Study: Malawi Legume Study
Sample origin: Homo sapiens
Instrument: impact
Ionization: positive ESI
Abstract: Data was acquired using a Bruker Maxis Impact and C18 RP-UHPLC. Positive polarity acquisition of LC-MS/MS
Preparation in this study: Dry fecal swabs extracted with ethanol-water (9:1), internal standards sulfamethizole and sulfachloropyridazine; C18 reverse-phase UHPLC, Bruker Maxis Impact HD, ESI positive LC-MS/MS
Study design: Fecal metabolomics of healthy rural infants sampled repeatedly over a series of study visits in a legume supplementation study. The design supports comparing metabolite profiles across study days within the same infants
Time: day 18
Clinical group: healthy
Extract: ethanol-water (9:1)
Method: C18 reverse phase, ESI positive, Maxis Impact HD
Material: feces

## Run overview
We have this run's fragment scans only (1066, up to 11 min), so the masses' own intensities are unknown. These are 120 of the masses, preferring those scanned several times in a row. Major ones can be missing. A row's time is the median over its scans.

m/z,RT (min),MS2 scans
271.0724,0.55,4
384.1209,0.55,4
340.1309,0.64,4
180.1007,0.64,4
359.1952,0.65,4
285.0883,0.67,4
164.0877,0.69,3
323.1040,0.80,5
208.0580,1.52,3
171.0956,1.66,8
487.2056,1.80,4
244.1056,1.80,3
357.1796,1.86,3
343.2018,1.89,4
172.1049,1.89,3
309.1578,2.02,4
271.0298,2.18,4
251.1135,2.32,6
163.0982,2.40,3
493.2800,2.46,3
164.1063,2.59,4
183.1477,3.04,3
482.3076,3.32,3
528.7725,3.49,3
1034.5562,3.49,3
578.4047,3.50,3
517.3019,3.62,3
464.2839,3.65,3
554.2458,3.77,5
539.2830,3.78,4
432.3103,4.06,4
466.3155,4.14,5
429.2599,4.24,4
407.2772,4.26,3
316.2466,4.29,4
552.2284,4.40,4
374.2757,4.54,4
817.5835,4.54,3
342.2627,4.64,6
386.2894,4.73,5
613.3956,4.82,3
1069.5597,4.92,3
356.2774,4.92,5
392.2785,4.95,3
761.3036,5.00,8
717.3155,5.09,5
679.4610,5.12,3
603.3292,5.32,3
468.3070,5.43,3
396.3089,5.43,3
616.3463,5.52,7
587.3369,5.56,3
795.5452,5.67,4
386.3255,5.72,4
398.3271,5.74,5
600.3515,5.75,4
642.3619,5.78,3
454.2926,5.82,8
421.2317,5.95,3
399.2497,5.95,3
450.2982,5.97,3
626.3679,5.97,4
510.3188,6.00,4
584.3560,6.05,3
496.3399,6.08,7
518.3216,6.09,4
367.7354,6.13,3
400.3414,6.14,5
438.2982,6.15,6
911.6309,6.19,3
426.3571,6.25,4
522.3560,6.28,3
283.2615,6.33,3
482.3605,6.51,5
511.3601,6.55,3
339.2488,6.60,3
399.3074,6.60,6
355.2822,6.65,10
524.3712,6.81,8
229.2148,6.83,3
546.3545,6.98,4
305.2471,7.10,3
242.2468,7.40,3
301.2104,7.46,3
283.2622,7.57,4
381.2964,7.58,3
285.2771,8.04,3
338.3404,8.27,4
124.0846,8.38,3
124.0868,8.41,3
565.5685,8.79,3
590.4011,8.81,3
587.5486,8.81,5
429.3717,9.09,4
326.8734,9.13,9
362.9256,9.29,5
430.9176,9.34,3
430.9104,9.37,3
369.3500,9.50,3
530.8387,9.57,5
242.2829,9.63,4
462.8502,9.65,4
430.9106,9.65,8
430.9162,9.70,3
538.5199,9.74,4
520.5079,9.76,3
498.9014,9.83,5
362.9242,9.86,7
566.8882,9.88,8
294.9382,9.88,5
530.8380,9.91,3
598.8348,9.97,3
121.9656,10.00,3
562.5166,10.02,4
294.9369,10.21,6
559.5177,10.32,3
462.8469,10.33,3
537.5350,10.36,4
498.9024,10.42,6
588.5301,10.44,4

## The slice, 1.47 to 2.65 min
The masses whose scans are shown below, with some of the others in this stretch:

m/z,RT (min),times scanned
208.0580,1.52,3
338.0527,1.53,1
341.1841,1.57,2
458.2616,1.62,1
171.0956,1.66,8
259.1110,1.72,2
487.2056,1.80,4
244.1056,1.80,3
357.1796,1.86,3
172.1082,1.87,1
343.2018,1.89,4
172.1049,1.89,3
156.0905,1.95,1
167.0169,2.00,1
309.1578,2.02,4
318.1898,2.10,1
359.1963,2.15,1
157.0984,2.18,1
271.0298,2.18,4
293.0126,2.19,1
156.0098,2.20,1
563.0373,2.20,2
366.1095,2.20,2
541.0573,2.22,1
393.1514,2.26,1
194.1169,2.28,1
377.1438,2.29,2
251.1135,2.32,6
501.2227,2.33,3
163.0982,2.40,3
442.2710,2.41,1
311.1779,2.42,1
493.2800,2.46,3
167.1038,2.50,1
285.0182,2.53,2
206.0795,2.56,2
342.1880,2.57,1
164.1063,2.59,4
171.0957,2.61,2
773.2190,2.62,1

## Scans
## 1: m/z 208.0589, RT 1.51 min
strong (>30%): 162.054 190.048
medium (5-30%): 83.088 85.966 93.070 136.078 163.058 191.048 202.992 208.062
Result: Likely formula C10H9NO4 ([M+H]+, ion C10H10NO4+). A better scan would help confirm this. (p = 0.86).
Peak formulas, by exact mass:
m/z 208.062 C10H10NO4+ (precursor)
m/z 162.054 C9H8NO2+ (CH2O2 lost)
m/z 93.070 C7H9+

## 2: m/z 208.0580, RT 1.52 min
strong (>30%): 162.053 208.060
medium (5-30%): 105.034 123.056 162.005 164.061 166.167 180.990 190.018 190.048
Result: Mass differences fit H2O to 190.048, CH2O2 to 162.053. Tentative formulas, best first: C8H11NNaO4+, score 0.11.

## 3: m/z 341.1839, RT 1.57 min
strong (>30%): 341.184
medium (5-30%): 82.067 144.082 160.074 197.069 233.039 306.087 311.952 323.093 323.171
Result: Best ion formula, uncertain: C18H26N2NaO3+. This ion alone may not settle the call.

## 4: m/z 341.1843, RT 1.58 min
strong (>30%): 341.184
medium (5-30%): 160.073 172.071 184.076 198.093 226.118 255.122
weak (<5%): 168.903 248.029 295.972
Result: Unknown.

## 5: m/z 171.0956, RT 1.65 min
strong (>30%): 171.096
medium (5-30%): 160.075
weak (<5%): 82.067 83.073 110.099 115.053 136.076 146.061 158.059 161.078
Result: No annotation.

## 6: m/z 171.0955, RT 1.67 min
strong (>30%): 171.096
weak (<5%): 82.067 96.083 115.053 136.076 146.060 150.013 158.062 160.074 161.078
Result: No annotation.

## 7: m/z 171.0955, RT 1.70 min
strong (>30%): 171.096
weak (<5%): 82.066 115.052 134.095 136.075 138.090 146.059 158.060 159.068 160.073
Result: Small ions: 82.066 C5H8N+.

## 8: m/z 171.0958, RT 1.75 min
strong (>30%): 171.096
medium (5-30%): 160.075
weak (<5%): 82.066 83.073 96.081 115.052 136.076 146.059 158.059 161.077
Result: Small ions: 96.081 C6H10N+, 82.066 C5H8N+.

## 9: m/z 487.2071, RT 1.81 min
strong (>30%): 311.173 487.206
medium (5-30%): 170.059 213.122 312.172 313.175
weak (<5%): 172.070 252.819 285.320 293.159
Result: Mass differences fit C6H8O6 to 311.173. Tentative formulas, best first: C25H31N2O8+, score 0.09.

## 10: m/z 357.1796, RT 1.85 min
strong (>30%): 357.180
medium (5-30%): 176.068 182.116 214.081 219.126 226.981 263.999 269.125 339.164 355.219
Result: No annotation.

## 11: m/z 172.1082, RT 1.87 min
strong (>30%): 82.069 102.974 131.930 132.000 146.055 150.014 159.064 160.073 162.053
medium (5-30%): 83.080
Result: Not annotated.

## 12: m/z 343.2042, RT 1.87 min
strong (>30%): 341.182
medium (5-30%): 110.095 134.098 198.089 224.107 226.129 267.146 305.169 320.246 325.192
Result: Small ions: 134.098 C9H12N+.

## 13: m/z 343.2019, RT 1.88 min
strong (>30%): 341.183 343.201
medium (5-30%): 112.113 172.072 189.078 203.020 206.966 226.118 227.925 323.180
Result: Best ion formula, uncertain: C20H27N2O3+.

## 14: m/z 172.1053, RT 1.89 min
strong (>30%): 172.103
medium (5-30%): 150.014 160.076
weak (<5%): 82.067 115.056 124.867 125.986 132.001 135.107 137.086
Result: Unknown.

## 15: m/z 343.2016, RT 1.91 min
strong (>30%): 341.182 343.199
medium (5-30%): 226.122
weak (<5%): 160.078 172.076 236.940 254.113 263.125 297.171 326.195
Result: Best ion formula, uncertain: C20H27N2O3+.

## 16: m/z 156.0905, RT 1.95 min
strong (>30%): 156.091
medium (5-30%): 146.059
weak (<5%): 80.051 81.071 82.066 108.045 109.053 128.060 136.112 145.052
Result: Mass differences fit C2H4 to 128.060. Small ions: 82.066 C5H8N+, 81.071 C6H9+.

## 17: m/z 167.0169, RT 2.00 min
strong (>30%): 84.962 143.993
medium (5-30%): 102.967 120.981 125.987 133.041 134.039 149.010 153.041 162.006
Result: Reads as manganese adduct ion (MnC6H10NO+). (p = 0.63)

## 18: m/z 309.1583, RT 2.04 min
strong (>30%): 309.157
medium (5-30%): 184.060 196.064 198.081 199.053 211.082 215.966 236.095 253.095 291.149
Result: Mass differences fit H2O to 291.149, C4H8 to 253.095.

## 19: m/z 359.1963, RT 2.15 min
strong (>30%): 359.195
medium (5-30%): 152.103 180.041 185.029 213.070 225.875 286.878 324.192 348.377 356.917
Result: Best ion formula, uncertain: C20H27N2O4+. A better scan would help confirm this.

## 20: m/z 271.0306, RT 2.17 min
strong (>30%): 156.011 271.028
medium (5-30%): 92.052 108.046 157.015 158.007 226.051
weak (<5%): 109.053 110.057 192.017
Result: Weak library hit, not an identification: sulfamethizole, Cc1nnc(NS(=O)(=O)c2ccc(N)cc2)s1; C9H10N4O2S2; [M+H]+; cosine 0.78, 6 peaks.

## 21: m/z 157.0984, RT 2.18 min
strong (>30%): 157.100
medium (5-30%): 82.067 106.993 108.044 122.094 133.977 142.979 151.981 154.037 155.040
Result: Mass differences fit C2H5NO2 to 82.067.

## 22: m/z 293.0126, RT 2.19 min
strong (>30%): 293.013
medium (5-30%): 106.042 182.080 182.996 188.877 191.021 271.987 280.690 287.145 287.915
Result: Best ion formula, uncertain: C9H10N4NaO2S2+. A better scan would help confirm this.

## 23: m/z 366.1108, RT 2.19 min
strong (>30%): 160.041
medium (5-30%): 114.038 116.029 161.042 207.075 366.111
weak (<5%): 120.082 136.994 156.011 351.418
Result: Likely formula C16H19N3O5S ([M+H]+, ion C16H20N3O5S+).

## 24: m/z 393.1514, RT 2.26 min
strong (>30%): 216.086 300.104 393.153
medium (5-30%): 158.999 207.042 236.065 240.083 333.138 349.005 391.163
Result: Best ion formula, uncertain: C16H21N6O6+. A better scan would help confirm this.

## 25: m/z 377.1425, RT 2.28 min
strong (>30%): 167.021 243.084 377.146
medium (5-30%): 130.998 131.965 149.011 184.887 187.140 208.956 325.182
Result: The ion is C17H21N4O6+. A better scan would help confirm this.

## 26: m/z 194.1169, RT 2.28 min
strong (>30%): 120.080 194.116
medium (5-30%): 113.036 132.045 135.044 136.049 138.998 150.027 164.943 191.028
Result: Mass differences fit C3H9N to 135.044. Tentative formulas, best first: C11H16NO2+, score 0.39.

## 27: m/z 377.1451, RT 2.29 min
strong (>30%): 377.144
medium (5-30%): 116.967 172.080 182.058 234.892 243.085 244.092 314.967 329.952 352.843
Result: The ion is C17H21N4O6+. A better scan would help confirm this.

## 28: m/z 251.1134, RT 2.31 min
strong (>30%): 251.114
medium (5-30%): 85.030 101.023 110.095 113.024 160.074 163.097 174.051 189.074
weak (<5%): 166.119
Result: Mass differences fit C2H8NO4P to 110.095.

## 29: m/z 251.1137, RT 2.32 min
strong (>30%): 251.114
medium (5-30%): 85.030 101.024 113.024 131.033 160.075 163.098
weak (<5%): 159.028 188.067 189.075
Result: Small ions: 101.024 C4H5O3+.

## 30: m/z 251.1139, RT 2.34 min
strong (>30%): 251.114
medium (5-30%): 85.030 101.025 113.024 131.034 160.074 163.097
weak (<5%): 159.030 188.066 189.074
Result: Tentative formulas, best first: C11H15N4O3+, score 0.31.

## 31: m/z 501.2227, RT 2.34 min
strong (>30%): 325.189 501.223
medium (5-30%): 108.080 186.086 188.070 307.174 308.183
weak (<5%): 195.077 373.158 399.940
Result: Mass differences fit C6H8O6 to 325.189. Small ions: 108.080 C7H10N+.

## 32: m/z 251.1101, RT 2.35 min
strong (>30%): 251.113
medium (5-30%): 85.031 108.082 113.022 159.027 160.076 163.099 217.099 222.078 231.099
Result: Unassigned.

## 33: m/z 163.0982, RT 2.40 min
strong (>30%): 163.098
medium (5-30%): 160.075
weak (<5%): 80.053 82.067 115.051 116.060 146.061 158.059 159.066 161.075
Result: Unassigned.

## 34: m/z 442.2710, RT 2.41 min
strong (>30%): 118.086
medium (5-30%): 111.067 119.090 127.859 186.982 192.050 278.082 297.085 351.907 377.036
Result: Best ion formula, uncertain: C25H36N3O4+. A better scan would help confirm this. (p = 0.58).
Peak formulas, by exact mass:
m/z 118.086 C5H12NO2+

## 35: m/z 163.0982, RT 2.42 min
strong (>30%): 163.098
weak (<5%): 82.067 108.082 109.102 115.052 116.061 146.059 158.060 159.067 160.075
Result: Small ions: 109.102 C8H13+, 108.082 C7H10N+.

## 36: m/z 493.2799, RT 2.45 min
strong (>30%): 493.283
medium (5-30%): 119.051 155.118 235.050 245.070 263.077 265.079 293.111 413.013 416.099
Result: The ion is C28H37N4O4+. A better scan would help confirm this.

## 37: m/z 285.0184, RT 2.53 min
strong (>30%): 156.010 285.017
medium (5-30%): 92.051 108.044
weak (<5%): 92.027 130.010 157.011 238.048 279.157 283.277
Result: [M+H]+ of C10H9ClN4O2S; best candidate, uncertain: Sulfachloropyridazine, Nc1ccc(S(=O)(=O)Nc2ccc(Cl)nn2)cc1. A better scan would help confirm this. (p = 0.52).
Peak formulas, by exact mass:
m/z 108.044 C6H6NO+
m/z 92.051 C6H6N+
Chance of each structure for C10H9ClN4O2S [M+H]+:
0.52 Sulfachloropyridazine, Nc1ccc(S(=O)(=O)Nc2ccc(Cl)nn2)cc1
0.33 Sulfaclozine, Nc1ccc(S(=O)(=O)Nc2cncc(Cl)n2)cc1
0.03 sulfachlorpyrazine, Nc1ccc(S(=O)(=O)Nc2cnc(Cl)cn2)cc1
0.12 something else

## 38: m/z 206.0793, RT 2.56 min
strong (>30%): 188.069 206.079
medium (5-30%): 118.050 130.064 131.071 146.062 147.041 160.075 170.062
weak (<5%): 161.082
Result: Best ion formula, uncertain: C9H13NNaO3+. (p = 0.55).
Peak formulas, by exact mass:
m/z 206.079 C9H13NNaO3+ (precursor)
m/z 188.069 C9H11NNaO2+ (H2O lost)
m/z 147.041 C7H8NaO2+ (C2H5NO lost)
m/z 130.064 C9H8N+
m/z 118.050 C4H8NO3+ (C5H5Na lost)
Chance of each structure for C9H13NO3 [M+Na]+:
0.15 O=C(O)C1NCC2CCCC(=O)C21
0.03 O=C1CCC2CNC(C(=O)O)C2C1
0.82 something else

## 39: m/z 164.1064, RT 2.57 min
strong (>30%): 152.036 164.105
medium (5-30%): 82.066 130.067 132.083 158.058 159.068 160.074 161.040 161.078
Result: Small ions: 82.066 C5H8N+.

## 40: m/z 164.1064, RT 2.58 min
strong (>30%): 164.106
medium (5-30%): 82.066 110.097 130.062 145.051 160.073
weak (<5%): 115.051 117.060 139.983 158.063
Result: Small ions: 110.097 C7H12N+, 82.066 C5H8N+.

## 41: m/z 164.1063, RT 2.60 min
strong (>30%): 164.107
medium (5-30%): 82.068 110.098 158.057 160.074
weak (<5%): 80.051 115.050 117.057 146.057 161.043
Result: Best ion formula, uncertain: C10H14NO+. A better scan would help confirm this.

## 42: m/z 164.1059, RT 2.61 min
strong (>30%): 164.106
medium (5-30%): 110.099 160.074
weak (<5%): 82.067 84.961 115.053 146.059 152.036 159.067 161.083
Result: Best ion formula, uncertain: C10H14NO+. A better scan would help confirm this.

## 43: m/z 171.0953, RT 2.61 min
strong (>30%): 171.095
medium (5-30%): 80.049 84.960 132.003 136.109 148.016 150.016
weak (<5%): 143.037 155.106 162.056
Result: Small ions: 80.049 C5H6N+.

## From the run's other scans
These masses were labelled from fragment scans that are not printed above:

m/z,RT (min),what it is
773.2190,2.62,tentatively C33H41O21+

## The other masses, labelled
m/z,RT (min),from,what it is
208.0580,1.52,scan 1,probably C10H9NO4 [M+H]+
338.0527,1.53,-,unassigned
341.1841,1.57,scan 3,tentatively C18H26N2NaO3+
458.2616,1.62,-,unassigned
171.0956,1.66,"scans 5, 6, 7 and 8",unassigned
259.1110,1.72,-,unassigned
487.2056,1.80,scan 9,unassigned
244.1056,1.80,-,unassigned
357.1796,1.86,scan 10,unassigned
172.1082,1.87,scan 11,unassigned
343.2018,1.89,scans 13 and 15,tentatively C20H27N2O3+
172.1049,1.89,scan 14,unassigned
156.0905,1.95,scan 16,unassigned
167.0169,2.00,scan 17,probably a manganese adduct ion
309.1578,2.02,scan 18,unassigned
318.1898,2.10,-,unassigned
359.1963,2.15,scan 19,tentatively C20H27N2O4+
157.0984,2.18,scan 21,unassigned
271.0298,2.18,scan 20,unassigned
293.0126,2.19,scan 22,tentatively C9H10N4NaO2S2+
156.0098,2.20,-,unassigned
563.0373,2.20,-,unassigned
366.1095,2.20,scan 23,probably C16H19N3O5S [M+H]+
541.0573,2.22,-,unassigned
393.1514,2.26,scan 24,tentatively C16H21N6O6+
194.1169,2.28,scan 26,unassigned
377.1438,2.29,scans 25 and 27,probably C17H21N4O6+
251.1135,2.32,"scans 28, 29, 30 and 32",unassigned
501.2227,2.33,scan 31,unassigned
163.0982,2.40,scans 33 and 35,unassigned
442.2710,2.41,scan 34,tentatively C25H36N3O4+
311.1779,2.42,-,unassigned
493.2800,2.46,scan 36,probably C28H37N4O4+
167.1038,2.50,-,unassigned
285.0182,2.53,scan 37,"tentatively Sulfachloropyridazine, C10H9ClN4O2S [M+H]+, often an added standard"
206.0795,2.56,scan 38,tentatively C9H13NNaO3+
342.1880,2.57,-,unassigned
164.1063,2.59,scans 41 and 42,tentatively C10H14NO+
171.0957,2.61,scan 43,unassigned